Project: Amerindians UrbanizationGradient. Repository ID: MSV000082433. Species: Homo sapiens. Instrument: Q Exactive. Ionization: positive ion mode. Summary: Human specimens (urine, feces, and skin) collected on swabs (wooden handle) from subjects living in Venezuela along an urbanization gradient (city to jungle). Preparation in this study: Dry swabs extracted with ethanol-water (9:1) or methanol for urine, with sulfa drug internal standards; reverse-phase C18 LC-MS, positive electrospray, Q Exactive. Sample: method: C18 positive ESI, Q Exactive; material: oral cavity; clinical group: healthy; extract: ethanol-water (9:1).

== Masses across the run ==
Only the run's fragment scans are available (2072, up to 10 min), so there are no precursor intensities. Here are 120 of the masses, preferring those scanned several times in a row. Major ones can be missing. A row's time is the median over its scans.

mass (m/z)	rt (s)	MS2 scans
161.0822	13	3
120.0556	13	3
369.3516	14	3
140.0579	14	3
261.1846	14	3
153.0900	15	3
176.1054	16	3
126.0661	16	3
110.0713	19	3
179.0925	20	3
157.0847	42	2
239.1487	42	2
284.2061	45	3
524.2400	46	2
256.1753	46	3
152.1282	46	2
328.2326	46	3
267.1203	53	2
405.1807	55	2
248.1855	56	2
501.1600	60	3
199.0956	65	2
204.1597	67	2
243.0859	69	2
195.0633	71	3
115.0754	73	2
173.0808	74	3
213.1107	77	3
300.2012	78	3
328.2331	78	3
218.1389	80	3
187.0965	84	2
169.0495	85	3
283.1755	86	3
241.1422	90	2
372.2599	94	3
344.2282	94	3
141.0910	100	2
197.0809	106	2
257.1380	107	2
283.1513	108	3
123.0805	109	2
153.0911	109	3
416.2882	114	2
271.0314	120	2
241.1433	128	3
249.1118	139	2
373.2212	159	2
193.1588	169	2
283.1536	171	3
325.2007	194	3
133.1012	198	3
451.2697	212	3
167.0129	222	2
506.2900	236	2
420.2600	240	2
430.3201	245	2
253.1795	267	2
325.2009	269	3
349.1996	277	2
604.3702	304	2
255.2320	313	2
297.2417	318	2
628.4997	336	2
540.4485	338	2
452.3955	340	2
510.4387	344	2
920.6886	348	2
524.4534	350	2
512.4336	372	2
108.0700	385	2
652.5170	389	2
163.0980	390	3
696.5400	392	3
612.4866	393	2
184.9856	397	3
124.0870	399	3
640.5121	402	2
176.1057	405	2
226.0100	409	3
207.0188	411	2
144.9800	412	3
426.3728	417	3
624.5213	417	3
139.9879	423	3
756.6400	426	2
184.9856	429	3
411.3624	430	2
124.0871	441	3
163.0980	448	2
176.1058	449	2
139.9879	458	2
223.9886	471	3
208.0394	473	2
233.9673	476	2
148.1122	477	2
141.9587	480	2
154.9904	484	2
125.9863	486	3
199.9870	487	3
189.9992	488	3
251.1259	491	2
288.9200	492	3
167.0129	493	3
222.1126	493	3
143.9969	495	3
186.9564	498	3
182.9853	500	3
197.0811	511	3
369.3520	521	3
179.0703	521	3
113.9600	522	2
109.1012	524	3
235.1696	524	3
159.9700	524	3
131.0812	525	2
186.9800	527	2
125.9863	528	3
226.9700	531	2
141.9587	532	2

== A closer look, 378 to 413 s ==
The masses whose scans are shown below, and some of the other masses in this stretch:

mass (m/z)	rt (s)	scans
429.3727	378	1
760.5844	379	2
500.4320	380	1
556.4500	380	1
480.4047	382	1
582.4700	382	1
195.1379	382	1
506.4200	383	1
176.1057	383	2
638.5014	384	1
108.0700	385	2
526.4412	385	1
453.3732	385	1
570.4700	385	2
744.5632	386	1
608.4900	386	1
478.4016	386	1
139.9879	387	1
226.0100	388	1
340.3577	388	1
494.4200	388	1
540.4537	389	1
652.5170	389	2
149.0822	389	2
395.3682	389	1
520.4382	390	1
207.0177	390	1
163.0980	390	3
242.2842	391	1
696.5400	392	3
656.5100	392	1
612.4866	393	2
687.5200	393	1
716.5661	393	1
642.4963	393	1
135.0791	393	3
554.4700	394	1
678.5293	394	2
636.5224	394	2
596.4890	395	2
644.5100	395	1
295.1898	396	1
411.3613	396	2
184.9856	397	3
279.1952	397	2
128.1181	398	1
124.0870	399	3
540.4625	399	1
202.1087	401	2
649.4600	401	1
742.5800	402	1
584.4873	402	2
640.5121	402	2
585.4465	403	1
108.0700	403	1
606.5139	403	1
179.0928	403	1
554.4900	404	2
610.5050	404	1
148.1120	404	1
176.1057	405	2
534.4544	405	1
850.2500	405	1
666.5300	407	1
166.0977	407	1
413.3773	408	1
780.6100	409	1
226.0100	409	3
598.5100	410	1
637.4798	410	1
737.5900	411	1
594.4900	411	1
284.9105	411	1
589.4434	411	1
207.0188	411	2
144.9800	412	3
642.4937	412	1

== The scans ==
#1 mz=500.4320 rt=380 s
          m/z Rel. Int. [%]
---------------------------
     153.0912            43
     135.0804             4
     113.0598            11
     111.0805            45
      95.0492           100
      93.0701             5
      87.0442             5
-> Ranked ion formulas (unconfirmed): C29H58NO5+, score 0.86. If C29H58NO5+: fragments: 153.0912 C9H13O2+, 135.0804 C9H11O+, 113.0598 C6H9O2+, 111.0805 C7H11O+, 95.0492 C6H7O+, 93.0701 C7H9+, 87.0442 C4H7O2+. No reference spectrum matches.

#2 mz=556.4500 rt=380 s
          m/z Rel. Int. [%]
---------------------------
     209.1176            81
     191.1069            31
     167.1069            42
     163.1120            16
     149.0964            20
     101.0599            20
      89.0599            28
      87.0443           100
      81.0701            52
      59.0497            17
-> Low-mass fragments fit 89.0599 C4H9O2+, 87.0443 C4H7O2+, 81.0701 C6H9+, 59.0497 C3H7O+. Possible markers: 89.0599 (polyethylene glycol unit). Formula: undetermined. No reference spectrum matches.

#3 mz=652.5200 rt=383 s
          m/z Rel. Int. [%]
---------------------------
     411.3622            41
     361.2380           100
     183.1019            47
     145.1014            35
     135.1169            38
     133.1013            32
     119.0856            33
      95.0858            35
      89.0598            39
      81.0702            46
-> Low-mass fragments fit 145.1014 C11H13+, 135.1169 C10H15+, 133.1013 C10H13+, 119.0856 C9H11+, 95.0858 C7H11+, 89.0598 C4H9O2+, 81.0702 C6H9+. Possible markers: 89.0598 (polyethylene glycol unit). Formula: undetermined. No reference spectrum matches.

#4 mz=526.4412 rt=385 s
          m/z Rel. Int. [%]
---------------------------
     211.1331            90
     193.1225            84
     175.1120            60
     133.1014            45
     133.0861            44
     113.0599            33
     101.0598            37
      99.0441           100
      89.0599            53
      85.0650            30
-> Low-mass fragments fit 133.1014 C10H13+, 89.0599 C4H9O2+. Possible markers: 89.0599 (polyethylene glycol unit). Formula: undetermined. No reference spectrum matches.

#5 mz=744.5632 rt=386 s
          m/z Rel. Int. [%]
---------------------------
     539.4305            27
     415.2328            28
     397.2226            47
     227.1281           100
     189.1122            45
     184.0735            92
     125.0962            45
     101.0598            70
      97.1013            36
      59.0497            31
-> Low-mass fragments fit 97.1013 C7H13+, 59.0497 C3H7O+. Formula: undetermined. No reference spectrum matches.

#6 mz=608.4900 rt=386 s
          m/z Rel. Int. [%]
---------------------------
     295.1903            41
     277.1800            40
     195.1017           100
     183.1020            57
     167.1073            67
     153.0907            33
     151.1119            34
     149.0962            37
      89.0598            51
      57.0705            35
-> Ion formula probably C36H66NO6+. Another ion of the same compound would help confirm this.
Peaks:
- 57.0705: C4H9+
- 149.0962: C10H13O+
- 151.1119: C10H15O+
- 153.0907: C9H13O2+
- 167.1073: C10H15O2+
- 183.1020: C10H15O3+
- 195.1017: C11H15O3+
- 277.1800: C17H25O3+
- 295.1903: C17H27O4+

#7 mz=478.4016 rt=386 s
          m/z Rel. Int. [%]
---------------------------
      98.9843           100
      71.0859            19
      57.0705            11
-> Low-mass fragments fit 71.0859 C5H11+, 57.0705 C4H9+. Ranked ion formulas (unconfirmed): C26H57NO4P+, score 0.23. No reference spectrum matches.

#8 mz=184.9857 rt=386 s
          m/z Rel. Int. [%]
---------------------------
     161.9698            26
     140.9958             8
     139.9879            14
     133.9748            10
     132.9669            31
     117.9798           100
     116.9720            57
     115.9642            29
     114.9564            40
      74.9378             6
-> Likely inorganic or metal-containing ion.

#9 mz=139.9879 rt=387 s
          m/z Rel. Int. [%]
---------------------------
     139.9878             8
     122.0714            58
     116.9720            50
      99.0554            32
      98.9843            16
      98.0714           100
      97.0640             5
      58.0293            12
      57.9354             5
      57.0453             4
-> Formula: undetermined. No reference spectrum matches.

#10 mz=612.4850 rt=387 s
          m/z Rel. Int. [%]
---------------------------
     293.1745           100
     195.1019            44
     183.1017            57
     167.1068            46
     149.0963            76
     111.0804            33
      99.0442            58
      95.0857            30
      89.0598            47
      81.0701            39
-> Ion formula probably C35H66NO7+.
Peaks:
- 81.0701: C6H9+
- 95.0857: C7H11+
- 99.0442: C5H7O2+
- 111.0804: C7H11O+
- 149.0963: C10H13O+
- 167.1068: C10H15O2+
- 183.1017: C10H15O3+
- 195.1019: C11H15O3+
- 293.1745: C17H25O4+

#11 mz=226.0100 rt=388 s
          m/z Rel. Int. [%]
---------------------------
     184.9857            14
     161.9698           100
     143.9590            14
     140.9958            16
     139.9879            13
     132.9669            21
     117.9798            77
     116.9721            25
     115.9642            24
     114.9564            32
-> Likely inorganic or metal-containing ion.

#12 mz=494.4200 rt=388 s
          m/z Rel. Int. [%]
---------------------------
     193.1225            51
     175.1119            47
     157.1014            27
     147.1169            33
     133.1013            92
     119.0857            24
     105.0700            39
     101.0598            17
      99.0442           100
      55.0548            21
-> Likely formula C30H52O4 ([M+NH4]+, ion C30H56NO4+).
Peaks:
- 55.0548: C4H7+
- 99.0442: C5H7O2+
- 101.0598: C5H9O2+
- 105.0700: C8H9+
- 119.0857: C9H11+
- 133.1013: C10H13+
- 147.1169: C11H15+
- 157.1014: C12H13+
- 175.1119: C12H15O+
- 193.1225: C12H17O2+

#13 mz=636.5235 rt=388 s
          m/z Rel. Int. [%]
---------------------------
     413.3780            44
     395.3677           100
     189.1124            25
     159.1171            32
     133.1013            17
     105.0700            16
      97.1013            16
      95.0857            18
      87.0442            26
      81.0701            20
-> Ion formula probably C38H70NO6+.
Peaks:
- 81.0701: C6H9+
- 87.0442: C4H7O2+
- 95.0857: C7H11+
- 97.1013: C7H13+
- 105.0700: C8H9+
- 133.1013: C10H13+
- 159.1171: C12H15+
- 189.1124: C9H17O4+
- 413.3780: C29H49O+

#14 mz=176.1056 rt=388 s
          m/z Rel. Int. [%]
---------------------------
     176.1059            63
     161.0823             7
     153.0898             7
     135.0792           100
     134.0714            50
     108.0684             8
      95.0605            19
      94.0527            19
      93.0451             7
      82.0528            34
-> Formula: undetermined. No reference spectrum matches.

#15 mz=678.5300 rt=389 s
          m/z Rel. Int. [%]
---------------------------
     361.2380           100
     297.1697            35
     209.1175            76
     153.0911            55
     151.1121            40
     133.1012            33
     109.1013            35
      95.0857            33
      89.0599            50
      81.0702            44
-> Likely formula C40H68O7 ([M+NH4]+, ion C40H72NO7+).
Peaks:
- 81.0702: C6H9+
- 95.0857: C7H11+
- 109.1013: C8H13+
- 133.1012: C10H13+
- 151.1121: C10H15O+
- 153.0911: C9H13O2+
- 209.1175: C12H17O3+
- 297.1697: C16H25O5+
- 361.2380: C22H33O4+

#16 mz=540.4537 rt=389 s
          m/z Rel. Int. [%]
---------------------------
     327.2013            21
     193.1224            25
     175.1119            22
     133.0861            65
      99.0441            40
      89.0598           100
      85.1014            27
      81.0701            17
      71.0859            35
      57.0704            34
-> Low-mass fragments fit 89.0598 C4H9O2+, 85.1014 C6H13+, 81.0701 C6H9+, 71.0859 C5H11+, 57.0704 C4H9+. Possible markers: 89.0598 (polyethylene glycol unit). Formula: undetermined. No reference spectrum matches.

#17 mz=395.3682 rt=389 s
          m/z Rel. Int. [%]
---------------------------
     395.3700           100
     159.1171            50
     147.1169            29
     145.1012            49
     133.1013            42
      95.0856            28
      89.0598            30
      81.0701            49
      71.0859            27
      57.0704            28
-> Likely formula C29H50O2 ([M+H-2H2O]+, ion C29H47+). Class: Steroids and steroid derivatives.
Peaks:
- 57.0704: C4H9+
- 71.0859: C5H11+
- 81.0701: C6H9+
- 95.0856: C7H11+
- 133.1013: C10H13+
- 145.1012: C11H13+
- 147.1169: C11H15+
- 159.1171: C12H15+
- 395.3700: C29H47+ (precursor)

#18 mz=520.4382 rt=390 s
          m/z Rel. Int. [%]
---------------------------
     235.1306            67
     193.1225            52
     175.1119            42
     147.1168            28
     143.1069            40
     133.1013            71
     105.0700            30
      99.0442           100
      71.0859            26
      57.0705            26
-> Low-mass fragments fit 147.1168 C11H15+, 133.1013 C10H13+, 105.0700 C8H9+, 71.0859 C5H11+, 57.0705 C4H9+. Formula: undetermined. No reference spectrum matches.

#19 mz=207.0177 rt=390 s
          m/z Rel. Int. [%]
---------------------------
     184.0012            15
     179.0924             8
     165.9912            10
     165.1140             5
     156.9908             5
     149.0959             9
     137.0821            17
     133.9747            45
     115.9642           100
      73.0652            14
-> Likely inorganic or metal-containing ion. A better scan would help confirm this.

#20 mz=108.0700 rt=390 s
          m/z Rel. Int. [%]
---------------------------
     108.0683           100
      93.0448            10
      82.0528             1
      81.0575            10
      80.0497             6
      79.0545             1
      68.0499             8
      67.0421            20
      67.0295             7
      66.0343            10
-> Low-mass fragments fit 93.0448 C5H5N2+, 80.0497 C5H6N+, 79.0545 C6H7+, 68.0499 C4H6N+, 67.0295 C3H3N2+, 66.0343 C4H4N+. Formula: undetermined. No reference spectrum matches.

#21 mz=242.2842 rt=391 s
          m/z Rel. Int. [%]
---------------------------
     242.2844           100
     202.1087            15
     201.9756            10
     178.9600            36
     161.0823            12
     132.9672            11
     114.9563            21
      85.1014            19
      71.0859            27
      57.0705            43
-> Composition C16H36N+; not identified further.

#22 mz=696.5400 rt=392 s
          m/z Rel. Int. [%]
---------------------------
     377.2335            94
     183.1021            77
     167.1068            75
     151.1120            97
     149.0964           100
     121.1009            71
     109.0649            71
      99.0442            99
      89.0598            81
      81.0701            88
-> Ion formula probably C40H74NO8+. Another ion of the same compound would help confirm this.
Peaks:
- 81.0701: C6H9+
- 99.0442: C5H7O2+
- 109.0649: C7H9O+
- 149.0964: C10H13O+
- 151.1120: C10H15O+
- 167.1068: C10H15O2+
- 183.1021: C10H15O3+
- 377.2335: C22H33O5+

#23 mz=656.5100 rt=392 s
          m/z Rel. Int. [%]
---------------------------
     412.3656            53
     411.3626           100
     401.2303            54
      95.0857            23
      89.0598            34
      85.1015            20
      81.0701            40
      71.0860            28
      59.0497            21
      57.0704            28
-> Composition C37H70NO8+; not identified further. Class: Fatty Acyls. A better scan would help confirm this.
Peaks:
- 57.0704: C4H9+
- 59.0497: C3H7O+
- 71.0860: C5H11+
- 81.0701: C6H9+
- 85.1015: C6H13+
- 95.0857: C7H11+

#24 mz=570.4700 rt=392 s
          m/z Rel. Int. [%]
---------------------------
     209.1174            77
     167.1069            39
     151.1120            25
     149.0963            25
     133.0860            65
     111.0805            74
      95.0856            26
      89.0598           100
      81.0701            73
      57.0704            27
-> Ion formula probably C33H64NO6+. Another ion of the same compound would help confirm this.
Peaks:
- 57.0704: C4H9+
- 81.0701: C6H9+
- 95.0856: C7H11+
- 111.0805: C7H11O+
- 149.0963: C10H13O+
- 151.1120: C10H15O+
- 167.1069: C10H15O2+
- 209.1174: C12H17O3+

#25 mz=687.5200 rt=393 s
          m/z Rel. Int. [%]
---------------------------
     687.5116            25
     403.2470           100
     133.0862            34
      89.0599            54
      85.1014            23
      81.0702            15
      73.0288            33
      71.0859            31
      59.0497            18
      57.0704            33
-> Low-mass fragments fit 89.0599 C4H9O2+, 85.1014 C6H13+, 81.0702 C6H9+, 73.0288 C3H5O2+, 71.0859 C5H11+, 59.0497 C3H7O+, 57.0704 C4H9+. Possible markers: 89.0599 (polyethylene glycol unit). Formula: undetermined. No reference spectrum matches.

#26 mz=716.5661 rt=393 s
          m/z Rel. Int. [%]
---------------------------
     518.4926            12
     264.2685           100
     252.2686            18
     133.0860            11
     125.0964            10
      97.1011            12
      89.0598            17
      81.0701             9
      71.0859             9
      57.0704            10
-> Tentatively the lipid HexCer 34:1;O3 (C40H77NO9, [M+H]+).
Peaks:
- 57.0704: C4H9+
- 71.0859: C5H11+
- 81.0701: C6H9+
- 97.1011: C7H13+
- 125.0964: C8H13O+
- 252.2686: C17H34N+
- 264.2685: C18H34N+
- 518.4926: C34H64NO2+ (C6H14O7 lost)

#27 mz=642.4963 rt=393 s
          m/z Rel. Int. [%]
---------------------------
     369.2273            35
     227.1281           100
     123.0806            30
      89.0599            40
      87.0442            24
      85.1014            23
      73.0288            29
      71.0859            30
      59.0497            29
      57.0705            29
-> Low-mass fragments fit 89.0599 C4H9O2+, 87.0442 C4H7O2+, 85.1014 C6H13+, 73.0288 C3H5O2+, 71.0859 C5H11+, 59.0497 C3H7O+, 57.0705 C4H9+. Possible markers: 89.0599 (polyethylene glycol unit). Ranked ion formulas (unconfirmed): C36H68NO8+, score 0.18. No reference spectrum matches.

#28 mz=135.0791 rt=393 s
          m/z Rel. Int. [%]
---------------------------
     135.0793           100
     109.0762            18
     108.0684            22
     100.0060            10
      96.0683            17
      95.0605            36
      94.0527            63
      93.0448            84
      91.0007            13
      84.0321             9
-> Losses from the precursor: HCN to 108.0684. Low-mass fragments fit 95.0605 C5H7N2+, 93.0448 C5H5N2+. Formula: undetermined. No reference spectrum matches.

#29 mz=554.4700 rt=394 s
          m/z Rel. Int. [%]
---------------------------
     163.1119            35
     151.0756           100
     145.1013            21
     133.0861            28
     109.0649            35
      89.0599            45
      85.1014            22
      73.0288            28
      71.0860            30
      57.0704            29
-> Low-mass fragments fit 145.1013 C11H13+, 89.0599 C4H9O2+, 85.1014 C6H13+, 73.0288 C3H5O2+, 71.0860 C5H11+, 57.0704 C4H9+. Possible markers: 89.0599 (polyethylene glycol unit). Formula: undetermined. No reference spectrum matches.

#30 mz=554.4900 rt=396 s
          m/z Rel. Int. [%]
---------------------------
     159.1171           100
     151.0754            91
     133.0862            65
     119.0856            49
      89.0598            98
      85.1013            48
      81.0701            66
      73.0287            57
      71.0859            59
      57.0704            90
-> Low-mass fragments fit 159.1171 C12H15+, 119.0856 C9H11+, 89.0598 C4H9O2+, 85.1013 C6H13+, 81.0701 C6H9+, 73.0287 C3H5O2+, 71.0859 C5H11+, 57.0704 C4H9+. Possible markers: 89.0598 (polyethylene glycol unit). Formula: undetermined. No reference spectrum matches.

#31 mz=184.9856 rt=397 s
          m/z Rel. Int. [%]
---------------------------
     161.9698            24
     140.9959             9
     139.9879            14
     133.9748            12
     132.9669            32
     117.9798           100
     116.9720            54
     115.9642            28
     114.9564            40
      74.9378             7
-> Likely inorganic or metal-containing ion.

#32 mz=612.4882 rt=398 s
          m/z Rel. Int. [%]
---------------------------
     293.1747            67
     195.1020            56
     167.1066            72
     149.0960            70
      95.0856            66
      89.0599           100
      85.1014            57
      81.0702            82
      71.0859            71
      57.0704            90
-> Low-mass fragments fit 95.0856 C7H11+, 89.0599 C4H9O2+, 85.1014 C6H13+, 81.0702 C6H9+, 71.0859 C5H11+, 57.0704 C4H9+. Possible markers: 89.0599 (polyethylene glycol unit). Formula: undetermined. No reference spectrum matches.

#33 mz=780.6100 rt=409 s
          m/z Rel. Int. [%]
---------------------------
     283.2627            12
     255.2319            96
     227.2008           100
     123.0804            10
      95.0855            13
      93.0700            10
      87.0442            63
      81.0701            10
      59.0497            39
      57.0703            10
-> Low-mass fragments fit 95.0855 C7H11+, 93.0700 C7H9+, 87.0442 C4H7O2+, 81.0701 C6H9+, 59.0497 C3H7O+, 57.0703 C4H9+. Formula: undetermined. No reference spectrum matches.

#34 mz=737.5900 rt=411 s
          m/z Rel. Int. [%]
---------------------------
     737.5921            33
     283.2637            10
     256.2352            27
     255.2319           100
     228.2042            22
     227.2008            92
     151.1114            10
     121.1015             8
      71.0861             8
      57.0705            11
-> Low-mass fragments fit 71.0861 C5H11+, 57.0705 C4H9+. Ranked ion formulas (unconfirmed): C44H81O8+, score 0.26. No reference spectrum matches.

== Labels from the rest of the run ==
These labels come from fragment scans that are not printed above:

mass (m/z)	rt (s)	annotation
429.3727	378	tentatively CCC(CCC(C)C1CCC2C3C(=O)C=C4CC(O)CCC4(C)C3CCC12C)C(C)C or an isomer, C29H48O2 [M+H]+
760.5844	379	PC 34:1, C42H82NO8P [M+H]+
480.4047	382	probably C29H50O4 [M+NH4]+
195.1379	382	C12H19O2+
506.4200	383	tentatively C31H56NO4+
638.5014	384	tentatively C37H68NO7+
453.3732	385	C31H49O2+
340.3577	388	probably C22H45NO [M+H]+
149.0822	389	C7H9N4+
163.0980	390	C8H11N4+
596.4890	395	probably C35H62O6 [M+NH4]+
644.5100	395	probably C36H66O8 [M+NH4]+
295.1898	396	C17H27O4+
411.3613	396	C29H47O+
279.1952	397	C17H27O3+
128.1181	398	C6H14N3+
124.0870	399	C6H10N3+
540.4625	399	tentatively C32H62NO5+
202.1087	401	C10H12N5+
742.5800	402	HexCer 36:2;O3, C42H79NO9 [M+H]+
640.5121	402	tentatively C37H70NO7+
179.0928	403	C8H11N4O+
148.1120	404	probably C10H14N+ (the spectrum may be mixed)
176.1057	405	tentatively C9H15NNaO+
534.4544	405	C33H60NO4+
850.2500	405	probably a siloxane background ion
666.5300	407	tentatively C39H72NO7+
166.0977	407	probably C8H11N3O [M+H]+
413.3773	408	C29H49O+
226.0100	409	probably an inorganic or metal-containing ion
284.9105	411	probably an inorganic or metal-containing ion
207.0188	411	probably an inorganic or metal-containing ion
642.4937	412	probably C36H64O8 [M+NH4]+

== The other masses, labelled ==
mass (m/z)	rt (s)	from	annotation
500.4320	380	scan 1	unassigned
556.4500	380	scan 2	unassigned
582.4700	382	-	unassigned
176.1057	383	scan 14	unassigned
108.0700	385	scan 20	unassigned
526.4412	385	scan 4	unassigned
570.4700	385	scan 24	tentatively C33H64NO6+
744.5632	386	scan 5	unassigned
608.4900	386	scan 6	tentatively C36H66NO6+
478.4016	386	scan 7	unassigned
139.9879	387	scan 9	unassigned
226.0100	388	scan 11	probably an inorganic or metal-containing ion
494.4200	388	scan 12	probably C30H52O4 [M+NH4]+
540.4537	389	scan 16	unassigned
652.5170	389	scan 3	unassigned
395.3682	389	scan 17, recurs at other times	probably C29H50O2 [M+H-2H2O]+ (perhaps background, or a peak's tail)
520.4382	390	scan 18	unassigned
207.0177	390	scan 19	probably an inorganic or metal-containing ion
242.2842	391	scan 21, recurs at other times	probably C16H36N+ (perhaps background, or a peak's tail)
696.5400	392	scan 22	tentatively C40H74NO8+
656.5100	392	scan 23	probably C37H70NO8+
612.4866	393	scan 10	tentatively C35H66NO7+
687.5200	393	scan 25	unassigned
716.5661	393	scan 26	tentatively HexCer 34:1;O3, C40H77NO9 [M+H]+
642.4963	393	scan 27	unassigned
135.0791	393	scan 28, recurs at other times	unassigned (perhaps background, or a peak's tail)
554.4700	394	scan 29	unassigned
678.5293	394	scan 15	probably C40H68O7 [M+NH4]+
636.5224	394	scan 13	tentatively C38H70NO6+
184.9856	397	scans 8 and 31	probably an inorganic or metal-containing ion
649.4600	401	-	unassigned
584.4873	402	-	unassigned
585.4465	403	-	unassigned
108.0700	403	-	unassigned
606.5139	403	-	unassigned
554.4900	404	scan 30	unassigned
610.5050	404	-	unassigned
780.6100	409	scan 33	unassigned
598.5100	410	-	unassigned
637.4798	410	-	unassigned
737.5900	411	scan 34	unassigned
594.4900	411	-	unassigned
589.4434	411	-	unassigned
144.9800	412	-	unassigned